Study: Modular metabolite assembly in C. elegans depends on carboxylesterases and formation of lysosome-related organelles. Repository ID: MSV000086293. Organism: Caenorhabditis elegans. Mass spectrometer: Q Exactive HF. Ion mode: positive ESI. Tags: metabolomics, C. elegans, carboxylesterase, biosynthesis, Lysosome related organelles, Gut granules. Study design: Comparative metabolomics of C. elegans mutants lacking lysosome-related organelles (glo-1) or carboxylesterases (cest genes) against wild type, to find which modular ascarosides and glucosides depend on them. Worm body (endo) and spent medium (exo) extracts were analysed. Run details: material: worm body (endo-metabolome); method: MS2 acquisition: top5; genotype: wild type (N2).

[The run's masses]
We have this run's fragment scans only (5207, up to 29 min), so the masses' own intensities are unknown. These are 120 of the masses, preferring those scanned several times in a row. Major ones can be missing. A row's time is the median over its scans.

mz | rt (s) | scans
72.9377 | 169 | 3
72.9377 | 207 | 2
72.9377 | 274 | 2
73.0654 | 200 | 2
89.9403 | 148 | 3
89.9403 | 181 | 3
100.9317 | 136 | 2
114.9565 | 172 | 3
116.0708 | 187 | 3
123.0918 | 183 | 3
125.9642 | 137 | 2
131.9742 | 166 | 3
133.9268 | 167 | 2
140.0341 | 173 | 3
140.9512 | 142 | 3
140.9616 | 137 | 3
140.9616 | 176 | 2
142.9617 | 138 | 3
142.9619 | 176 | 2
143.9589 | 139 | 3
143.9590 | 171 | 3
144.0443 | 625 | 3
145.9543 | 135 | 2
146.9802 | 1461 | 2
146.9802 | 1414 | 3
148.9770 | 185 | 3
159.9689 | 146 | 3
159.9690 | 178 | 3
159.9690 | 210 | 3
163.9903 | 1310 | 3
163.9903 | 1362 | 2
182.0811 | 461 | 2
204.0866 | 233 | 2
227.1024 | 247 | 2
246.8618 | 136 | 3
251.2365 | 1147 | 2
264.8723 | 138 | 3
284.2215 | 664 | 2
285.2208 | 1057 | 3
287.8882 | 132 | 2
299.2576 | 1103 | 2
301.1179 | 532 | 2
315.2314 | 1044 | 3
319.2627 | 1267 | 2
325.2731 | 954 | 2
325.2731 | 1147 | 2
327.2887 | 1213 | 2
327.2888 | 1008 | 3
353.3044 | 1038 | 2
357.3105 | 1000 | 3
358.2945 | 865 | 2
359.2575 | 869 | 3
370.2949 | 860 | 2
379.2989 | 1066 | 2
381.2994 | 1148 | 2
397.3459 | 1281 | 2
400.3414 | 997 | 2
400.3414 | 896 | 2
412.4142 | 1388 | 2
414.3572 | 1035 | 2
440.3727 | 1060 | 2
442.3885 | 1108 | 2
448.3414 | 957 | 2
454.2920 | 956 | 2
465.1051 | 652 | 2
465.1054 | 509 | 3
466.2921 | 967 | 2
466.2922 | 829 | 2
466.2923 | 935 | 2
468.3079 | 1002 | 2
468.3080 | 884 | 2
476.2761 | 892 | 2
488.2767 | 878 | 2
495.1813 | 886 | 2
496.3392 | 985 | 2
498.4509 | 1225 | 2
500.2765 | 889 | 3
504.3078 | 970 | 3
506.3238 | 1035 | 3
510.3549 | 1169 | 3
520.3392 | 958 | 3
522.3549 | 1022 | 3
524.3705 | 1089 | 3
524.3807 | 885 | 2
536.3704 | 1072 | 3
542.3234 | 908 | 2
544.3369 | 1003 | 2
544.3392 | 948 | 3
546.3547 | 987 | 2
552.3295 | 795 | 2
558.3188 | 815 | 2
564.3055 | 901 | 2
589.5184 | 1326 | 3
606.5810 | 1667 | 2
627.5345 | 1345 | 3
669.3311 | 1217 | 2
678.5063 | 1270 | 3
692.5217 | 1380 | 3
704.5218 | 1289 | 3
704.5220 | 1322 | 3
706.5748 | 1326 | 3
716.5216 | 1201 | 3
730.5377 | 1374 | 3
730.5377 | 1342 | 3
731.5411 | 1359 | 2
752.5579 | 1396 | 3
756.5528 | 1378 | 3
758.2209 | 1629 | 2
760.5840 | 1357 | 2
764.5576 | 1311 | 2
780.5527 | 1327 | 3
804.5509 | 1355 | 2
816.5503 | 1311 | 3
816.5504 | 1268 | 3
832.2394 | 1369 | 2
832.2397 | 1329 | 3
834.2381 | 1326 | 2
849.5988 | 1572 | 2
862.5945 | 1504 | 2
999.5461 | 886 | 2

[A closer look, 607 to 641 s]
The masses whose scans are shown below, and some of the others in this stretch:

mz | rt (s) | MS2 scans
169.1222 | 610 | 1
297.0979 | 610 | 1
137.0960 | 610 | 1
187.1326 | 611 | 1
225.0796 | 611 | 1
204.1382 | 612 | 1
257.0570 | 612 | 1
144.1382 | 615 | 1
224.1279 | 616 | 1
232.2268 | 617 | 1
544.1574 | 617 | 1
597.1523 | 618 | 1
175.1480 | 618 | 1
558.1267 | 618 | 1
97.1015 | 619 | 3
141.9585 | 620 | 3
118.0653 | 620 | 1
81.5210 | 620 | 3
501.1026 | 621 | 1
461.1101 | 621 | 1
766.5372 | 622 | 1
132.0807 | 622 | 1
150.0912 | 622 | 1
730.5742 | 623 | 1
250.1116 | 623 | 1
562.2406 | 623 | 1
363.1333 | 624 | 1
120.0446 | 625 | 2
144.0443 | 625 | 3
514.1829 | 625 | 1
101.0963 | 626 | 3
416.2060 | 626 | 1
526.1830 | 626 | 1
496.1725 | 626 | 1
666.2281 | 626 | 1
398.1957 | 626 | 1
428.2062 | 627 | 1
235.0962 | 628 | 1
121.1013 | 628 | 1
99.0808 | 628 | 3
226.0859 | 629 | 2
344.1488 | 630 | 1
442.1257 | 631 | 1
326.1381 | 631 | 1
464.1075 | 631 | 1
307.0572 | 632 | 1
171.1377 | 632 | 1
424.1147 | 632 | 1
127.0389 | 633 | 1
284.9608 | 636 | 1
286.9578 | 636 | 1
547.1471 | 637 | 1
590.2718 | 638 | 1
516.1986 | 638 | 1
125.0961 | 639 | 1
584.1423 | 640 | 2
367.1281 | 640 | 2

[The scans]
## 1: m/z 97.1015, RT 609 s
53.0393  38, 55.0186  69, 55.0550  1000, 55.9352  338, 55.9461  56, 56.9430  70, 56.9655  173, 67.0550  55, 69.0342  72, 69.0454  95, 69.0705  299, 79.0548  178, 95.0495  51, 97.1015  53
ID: Mass differences fit C2H4 to 69.0705, C3H6 to 55.0550. Fragments with one fitting formula: 69.0705 C5H9+, 67.0550 C5H7+. No confident formula. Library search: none.

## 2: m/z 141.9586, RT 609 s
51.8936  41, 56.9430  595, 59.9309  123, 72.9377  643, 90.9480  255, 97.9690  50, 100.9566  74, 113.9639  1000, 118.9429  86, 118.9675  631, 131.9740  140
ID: Reads as inorganic or metal-containing ion.

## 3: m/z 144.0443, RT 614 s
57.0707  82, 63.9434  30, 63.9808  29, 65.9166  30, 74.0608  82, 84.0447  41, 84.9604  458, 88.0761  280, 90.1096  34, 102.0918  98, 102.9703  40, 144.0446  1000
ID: No confident formula. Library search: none.

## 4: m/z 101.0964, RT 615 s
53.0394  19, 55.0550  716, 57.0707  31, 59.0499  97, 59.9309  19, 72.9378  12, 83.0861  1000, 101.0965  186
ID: C6H13O+; most likely C6H12O as [M+H]+. No structure assigned.
Peak assignments: 55.0550 C4H7+ loss of C2H6O; 59.0499 C3H7O+ loss of C3H6; 83.0861 C6H11+ loss of H2O; 101.0965 precursor

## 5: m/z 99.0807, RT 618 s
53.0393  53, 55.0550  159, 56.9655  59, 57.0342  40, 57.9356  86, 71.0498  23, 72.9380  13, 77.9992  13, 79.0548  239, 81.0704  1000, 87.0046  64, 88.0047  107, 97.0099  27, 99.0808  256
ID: C6H11O+; most likely C6H10O as [M+H]+. No structure assigned.
Candidates for C6H10O [M+H]+, with the chance of each: Cyclohexanone, O=C1CCCCC1: 0.10; something else: 0.90
Peak assignments: 53.0393 C4H5+ loss of C2H6O; 55.0550 C4H7+ loss of C2H4O; 81.0704 C6H9+ loss of H2O; 99.0808 precursor

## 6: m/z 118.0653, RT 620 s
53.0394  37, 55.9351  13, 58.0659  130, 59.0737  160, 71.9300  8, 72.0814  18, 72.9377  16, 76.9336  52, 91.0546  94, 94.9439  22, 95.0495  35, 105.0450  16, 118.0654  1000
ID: Ion formula C8H8N+; adduct and structure open.

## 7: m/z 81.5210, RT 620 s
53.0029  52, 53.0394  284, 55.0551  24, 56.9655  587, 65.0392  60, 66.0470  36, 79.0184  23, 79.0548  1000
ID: No confident formula. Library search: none.

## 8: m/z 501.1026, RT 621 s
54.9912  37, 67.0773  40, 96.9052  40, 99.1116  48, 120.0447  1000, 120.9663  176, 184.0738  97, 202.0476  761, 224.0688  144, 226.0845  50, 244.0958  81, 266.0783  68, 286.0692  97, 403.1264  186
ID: Mass differences fit H3PO4 to 403.1264. Tentative formulas, best first: C22H23ClN2NaO8+ 0.09. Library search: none.

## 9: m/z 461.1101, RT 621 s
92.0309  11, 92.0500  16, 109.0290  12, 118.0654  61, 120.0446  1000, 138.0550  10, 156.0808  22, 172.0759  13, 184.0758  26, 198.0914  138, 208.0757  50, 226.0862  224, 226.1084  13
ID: Fragments with one fitting formula: 118.0654 C8H8N+. Tentative formulas, best first: C13H26N4O10PS+ 0.16. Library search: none.

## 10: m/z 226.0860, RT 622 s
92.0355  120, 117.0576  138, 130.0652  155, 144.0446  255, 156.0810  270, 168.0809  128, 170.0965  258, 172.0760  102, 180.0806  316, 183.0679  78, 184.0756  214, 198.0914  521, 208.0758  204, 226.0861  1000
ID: Mass differences fit H2O to 208.0758, CO to 198.0914, C2H2O to 184.0756, CH2O2 to 180.0806. Fragments with one fitting formula: 170.0965 C12H12N+, 156.0810 C11H10N+, 130.0652 C9H8N+. Often a marker: 130.0652 (indole methylene); isomers are possible. No confident formula. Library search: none.

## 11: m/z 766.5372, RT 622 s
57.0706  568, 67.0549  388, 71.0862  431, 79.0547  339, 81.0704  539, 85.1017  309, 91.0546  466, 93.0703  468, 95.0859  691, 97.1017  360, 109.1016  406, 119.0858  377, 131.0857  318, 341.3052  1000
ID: Ion formula C43H77NO8P+; adduct and structure open. Class: Glycerophospholipids.
Peak assignments: 57.0706 C4H9+; 67.0549 C5H7+; 71.0862 C5H11+; 79.0547 C6H7+; 81.0704 C6H9+; 85.1017 C6H13+; 91.0546 C7H7+; 93.0703 C7H9+; 95.0859 C7H11+; 97.1017 C7H13+; 109.1016 C8H13+; 119.0858 C9H11+; 131.0857 C10H11+; 341.3052 C21H41O3+

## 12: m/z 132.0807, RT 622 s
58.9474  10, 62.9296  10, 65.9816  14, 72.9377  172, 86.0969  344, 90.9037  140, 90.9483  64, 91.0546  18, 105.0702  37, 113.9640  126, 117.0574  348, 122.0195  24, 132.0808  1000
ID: Ion formula C9H10N+; adduct and structure open.

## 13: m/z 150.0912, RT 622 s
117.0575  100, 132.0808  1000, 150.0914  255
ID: C9H12NO+; most likely C9H11NO as [M+H]+. No structure assigned.
Peak assignments: 117.0575 C8H7N+•; 132.0808 C9H10N+ loss of H2O; 150.0914 precursor

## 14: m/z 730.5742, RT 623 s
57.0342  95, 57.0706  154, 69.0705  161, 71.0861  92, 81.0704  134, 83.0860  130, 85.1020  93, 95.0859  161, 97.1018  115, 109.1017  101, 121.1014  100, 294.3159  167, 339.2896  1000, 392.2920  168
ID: Ion formula C41H81NO7P+; adduct and structure open.
Peak assignments: 57.0342 C3H5O+; 57.0706 C4H9+; 69.0705 C5H9+; 71.0861 C5H11+; 81.0704 C6H9+; 83.0860 C6H11+; 85.1020 C6H13+; 95.0859 C7H11+; 97.1018 C7H13+; 109.1017 C8H13+; 121.1014 C9H13+; 294.3159 C20H40N+; 339.2896 C21H39O3+

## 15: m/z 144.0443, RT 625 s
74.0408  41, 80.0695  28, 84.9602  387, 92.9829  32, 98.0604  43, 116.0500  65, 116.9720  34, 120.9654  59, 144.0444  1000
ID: Tentative composition C9H6NO+. Possibly formed in the source.

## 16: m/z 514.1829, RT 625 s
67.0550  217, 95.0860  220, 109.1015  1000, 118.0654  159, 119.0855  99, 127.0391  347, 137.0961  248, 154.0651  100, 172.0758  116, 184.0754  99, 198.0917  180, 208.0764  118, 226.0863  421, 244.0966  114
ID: Fragments with one fitting formula: 137.0961 C9H13O+, 127.0391 C6H7O3+, 119.0855 C9H11+, 118.0654 C8H8N+, 109.1015 C8H13+, 95.0860 C7H11+, 67.0550 C5H7+. No confident formula. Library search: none.

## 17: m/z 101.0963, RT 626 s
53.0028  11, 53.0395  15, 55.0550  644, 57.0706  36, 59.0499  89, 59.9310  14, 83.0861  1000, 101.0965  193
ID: C6H13O+; most likely C6H12O as [M+H]+. No structure assigned.
Peak assignments: 55.0550 C4H7+ loss of C2H6O; 59.0499 C3H7O+ loss of C3H6; 83.0861 C6H11+ loss of H2O; 101.0965 precursor

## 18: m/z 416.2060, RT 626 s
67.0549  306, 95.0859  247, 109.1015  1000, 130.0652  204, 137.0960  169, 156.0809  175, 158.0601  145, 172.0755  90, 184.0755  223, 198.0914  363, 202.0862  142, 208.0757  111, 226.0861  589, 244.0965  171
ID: Tentative composition C23H30NO6+.
Peak assignments: 67.0549 C5H7+; 95.0859 C7H11+; 109.1015 C8H13+; 130.0652 C9H8N+; 137.0960 C9H13O+; 156.0809 C11H10N+; 158.0601 C10H8NO+; 172.0755 C11H10NO+; 184.0755 C12H10NO+; 198.0914 C13H12NO+; 202.0862 C12H12NO2+; 208.0757 C14H10NO+; 226.0861 C14H12NO2+

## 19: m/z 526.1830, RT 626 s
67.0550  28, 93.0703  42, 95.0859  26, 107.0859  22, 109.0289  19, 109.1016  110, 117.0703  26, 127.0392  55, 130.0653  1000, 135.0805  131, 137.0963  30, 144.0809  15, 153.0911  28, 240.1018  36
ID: Fragments with one fitting formula: 135.0805 C9H11O+, 130.0653 C9H8N+, 127.0392 C6H7O3+, 109.1016 C8H13+. Often a marker: 130.0653 (indole methylene); isomers are possible. No confident formula. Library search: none.

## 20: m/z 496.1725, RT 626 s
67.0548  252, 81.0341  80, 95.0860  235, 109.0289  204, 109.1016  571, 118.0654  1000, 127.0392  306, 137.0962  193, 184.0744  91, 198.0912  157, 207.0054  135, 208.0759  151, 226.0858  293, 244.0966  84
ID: Fragments with one fitting formula: 137.0962 C9H13O+, 127.0392 C6H7O3+, 118.0654 C8H8N+, 109.1016 C8H13+, 109.0289 C6H5O2+, 95.0860 C7H11+, 81.0341 C5H5O+, 67.0548 C5H7+. No confident formula. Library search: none.

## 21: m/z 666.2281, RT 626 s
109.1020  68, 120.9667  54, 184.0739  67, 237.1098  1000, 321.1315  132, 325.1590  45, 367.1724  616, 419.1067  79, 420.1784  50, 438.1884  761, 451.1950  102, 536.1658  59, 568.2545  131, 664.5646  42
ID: Mass differences fit H3PO4 to 568.2545. Fragments with one fitting formula: 109.1020 C8H13+. No confident formula. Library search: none.

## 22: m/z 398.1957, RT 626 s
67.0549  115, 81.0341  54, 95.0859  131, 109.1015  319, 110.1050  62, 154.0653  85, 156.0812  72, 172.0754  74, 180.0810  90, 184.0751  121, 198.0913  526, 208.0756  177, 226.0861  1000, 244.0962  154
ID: Tentative composition C23H28NO5+.
Candidates for C23H27NO5 [M+H]+, with the chance of each: CC(C)(C)OC(=O)C1CC(OCC#Cc2ccc(C3CCC(=O)NC3=O)cc2)C1: 0.39; COC(=O)C1CCC(COc2coc(CN3Cc4ccccc4C3)cc2=O)CC1: 0.06; something else: 0.55
Peak assignments: 67.0549 C5H7+; 81.0341 C5H5O+; 95.0859 C7H11+; 109.1015 C8H13+; 154.0653 C11H8N+; 156.0812 C11H10N+; 172.0754 C11H10NO+; 180.0810 C13H10N+; 198.0913 C13H12NO+; 208.0756 C14H10NO+; 226.0861 C14H12NO2+

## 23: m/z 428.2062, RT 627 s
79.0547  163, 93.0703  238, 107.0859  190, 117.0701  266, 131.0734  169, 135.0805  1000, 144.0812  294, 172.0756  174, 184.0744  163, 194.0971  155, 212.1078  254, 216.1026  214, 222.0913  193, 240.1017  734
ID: C24H30NO6+; most likely C24H29NO6 as [M+H]+. No structure assigned.
Candidates for C24H29NO6 [M+H]+, with the chance of each: CCOc1ccc(Cc2cn(C3OC(CO)C(O)C(O)C3O)c3cccc(C)c23)cc1: 0.15; Cc1cccc2c1c(C1OC(CO)C(O)C(O)C1O)cn2Cc1ccc(CCO)cc1: 0.14; Cc1ccc2c(Cc3ccc(CCO)cc3)cn(C3OC(CO)C(O)C(O)C3O)c2c1: 0.07; CCOc1ccc(Cc2cn(C3OC(CO)C(O)C(O)C3O)c3cc(C)ccc23)cc1: 0.05; Cc1cccc2c1c(Cc1ccc(CCO)cc1)cn2C1OC(CO)C(O)C(O)C1O: 0.05; something else: 0.54
Peak assignments: 79.0547 C6H7+; 93.0703 C7H9+; 107.0859 C8H11+; 117.0701 C9H9+; 131.0734 C9H9N+•; 135.0805 C9H11O+; 144.0812 C10H10N+; 172.0756 C11H10NO+; 194.0971 C14H12N+; 212.1078 C14H14NO+; 216.1026 C13H14NO2+; 222.0913 C15H12NO+

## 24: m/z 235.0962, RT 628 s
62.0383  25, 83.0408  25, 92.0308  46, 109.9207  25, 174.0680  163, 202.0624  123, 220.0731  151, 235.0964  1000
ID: C13H15O4+; most likely C13H14O4 as [M+H]+. No structure assigned.
Peak assignments: 174.0680 C11H10O2+•; 202.0624 C12H10O3+•; 220.0731 C12H12O4+•; 235.0964 precursor

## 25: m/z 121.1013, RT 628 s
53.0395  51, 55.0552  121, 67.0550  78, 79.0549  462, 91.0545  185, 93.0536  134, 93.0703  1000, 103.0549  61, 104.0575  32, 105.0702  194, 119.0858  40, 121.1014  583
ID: Ion formula C9H13+; adduct and structure open.
Peak assignments: 53.0395 C4H5+ loss of C5H8; 55.0552 C4H7+ loss of C5H6; 67.0550 C5H7+ loss of C4H6; 79.0549 C6H7+ loss of C3H6; 91.0545 C7H7+ loss of C2H6; 93.0703 C7H9+ loss of C2H4; 105.0702 C8H9+ loss of CH4; 121.1014 precursor

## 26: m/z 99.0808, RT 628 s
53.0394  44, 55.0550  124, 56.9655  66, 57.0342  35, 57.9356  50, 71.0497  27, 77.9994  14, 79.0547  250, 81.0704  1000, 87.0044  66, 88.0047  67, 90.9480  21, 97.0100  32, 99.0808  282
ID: C6H11O+; most likely C6H10O as [M+H]+. No structure assigned.
Candidates for C6H10O [M+H]+, with the chance of each: Cyclohexanone, O=C1CCCCC1: 0.10; something else: 0.90
Peak assignments: 53.0394 C4H5+ loss of C2H6O; 55.0550 C4H7+ loss of C2H4O; 81.0704 C6H9+ loss of H2O; 99.0808 precursor

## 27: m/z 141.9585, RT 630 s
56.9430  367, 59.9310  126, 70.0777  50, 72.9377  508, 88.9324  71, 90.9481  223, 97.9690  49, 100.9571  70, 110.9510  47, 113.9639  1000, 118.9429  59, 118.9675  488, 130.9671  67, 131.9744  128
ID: Reads as inorganic or metal-containing ion.

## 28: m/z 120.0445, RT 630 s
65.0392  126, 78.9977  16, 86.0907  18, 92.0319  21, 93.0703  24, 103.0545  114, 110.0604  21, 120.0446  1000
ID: Ion formula C7H6NO+; adduct and structure open.

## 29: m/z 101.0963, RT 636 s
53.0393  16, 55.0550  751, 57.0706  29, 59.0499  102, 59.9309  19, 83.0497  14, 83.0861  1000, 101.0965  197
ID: C6H13O+; most likely C6H12O as [M+H]+. No structure assigned.
Peak assignments: 55.0550 C4H7+ loss of C2H6O; 59.0499 C3H7O+ loss of C3H6; 83.0861 C6H11+ loss of H2O; 101.0965 precursor

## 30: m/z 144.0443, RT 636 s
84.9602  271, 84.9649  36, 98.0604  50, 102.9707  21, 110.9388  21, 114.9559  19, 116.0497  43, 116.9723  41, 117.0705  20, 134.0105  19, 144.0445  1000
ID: Tentative composition C9H6NO+. The call may need more than this one scan.

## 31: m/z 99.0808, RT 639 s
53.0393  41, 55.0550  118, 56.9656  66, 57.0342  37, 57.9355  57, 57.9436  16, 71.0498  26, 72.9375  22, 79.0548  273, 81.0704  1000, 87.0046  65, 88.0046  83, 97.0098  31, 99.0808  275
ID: C6H11O+; most likely C6H10O as [M+H]+. No structure assigned.
Candidates for C6H10O [M+H]+, with the chance of each: Cyclohexanone, O=C1CCCCC1: 0.10; something else: 0.90
Peak assignments: 53.0393 C4H5+ loss of C2H6O; 55.0550 C4H7+ loss of C2H4O; 81.0704 C6H9+ loss of H2O; 99.0808 precursor

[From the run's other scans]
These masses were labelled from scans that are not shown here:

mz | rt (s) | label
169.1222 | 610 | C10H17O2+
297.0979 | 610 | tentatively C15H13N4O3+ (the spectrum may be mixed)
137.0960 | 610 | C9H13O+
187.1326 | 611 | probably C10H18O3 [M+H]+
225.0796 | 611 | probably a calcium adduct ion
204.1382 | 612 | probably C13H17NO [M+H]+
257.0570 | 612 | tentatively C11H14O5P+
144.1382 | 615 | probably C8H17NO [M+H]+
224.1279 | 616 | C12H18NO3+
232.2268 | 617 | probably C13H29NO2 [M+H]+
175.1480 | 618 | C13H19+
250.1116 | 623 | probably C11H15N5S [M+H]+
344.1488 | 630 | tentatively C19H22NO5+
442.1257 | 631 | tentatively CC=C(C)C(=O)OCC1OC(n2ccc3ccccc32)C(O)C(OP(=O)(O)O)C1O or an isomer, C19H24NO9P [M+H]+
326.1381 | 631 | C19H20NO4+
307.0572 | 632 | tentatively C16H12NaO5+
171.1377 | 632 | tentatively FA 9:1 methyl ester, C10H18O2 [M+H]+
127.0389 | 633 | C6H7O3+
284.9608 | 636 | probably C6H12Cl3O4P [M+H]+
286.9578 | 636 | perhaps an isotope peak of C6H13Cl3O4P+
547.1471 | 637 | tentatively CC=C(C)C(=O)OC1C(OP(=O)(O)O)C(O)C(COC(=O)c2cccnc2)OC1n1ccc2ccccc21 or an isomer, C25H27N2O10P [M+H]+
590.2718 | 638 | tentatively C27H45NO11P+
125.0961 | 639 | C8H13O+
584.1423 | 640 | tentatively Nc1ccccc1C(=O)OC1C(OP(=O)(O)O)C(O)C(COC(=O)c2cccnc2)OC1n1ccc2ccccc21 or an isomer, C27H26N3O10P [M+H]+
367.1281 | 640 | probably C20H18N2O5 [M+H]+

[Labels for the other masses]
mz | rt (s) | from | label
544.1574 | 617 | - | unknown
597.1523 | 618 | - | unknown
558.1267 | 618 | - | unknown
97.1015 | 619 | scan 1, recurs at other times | unknown (perhaps background, or a peak's tail)
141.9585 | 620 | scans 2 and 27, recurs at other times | probably an inorganic or metal-containing ion (perhaps background, or a peak's tail)
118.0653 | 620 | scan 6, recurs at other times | probably C8H8N+ (perhaps background, or a peak's tail)
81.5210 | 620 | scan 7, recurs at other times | unknown (perhaps background, or a peak's tail)
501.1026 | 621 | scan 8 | unknown
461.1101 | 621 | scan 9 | unknown
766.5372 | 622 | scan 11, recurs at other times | C43H77NO8P+ (perhaps background, or a peak's tail)
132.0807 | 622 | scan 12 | probably C9H10N+
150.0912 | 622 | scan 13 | probably C9H11NO [M+H]+
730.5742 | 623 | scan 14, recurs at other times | C41H81NO7P+ (perhaps background, or a peak's tail)
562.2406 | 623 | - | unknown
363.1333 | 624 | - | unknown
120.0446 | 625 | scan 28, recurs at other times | probably C7H6NO+ (perhaps background, or a peak's tail)
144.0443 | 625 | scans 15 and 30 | tentatively C9H6NO+
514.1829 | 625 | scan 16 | unknown
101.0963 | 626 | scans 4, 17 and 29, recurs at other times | probably C6H12O [M+H]+ (perhaps background, or a peak's tail)
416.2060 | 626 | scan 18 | tentatively C23H30NO6+
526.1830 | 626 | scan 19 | unknown
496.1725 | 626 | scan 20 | unknown
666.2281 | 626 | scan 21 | unknown
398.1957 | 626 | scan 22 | tentatively C23H28NO5+
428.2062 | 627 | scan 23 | probably C24H29NO6 [M+H]+
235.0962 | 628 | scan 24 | probably C13H14O4 [M+H]+
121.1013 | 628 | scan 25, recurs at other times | C9H13+ (perhaps background, or a peak's tail)
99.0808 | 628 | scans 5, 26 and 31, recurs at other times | probably C6H10O [M+H]+ (perhaps background, or a peak's tail)
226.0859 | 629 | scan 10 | unknown
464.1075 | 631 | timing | probably [M+Na]+ of the molecule that gives 442.1257 (C19H24NO9P)
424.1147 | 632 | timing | probably [M+H-H2O]+ of the molecule that gives 442.1257 (C19H24NO9P)
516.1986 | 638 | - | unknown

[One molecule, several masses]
- At 631 s, 3 masses probably come from one molecule, tentatively CC=C(C)C(=O)OCC1OC(n2ccc3ccccc32)C(O)C(OP(=O)(O)O)C1O or an isomer (C19H24NO9P): 442.1257 [M+H]+, 464.1075 [M+Na]+ and 424.1147 [M+H-H2O]+.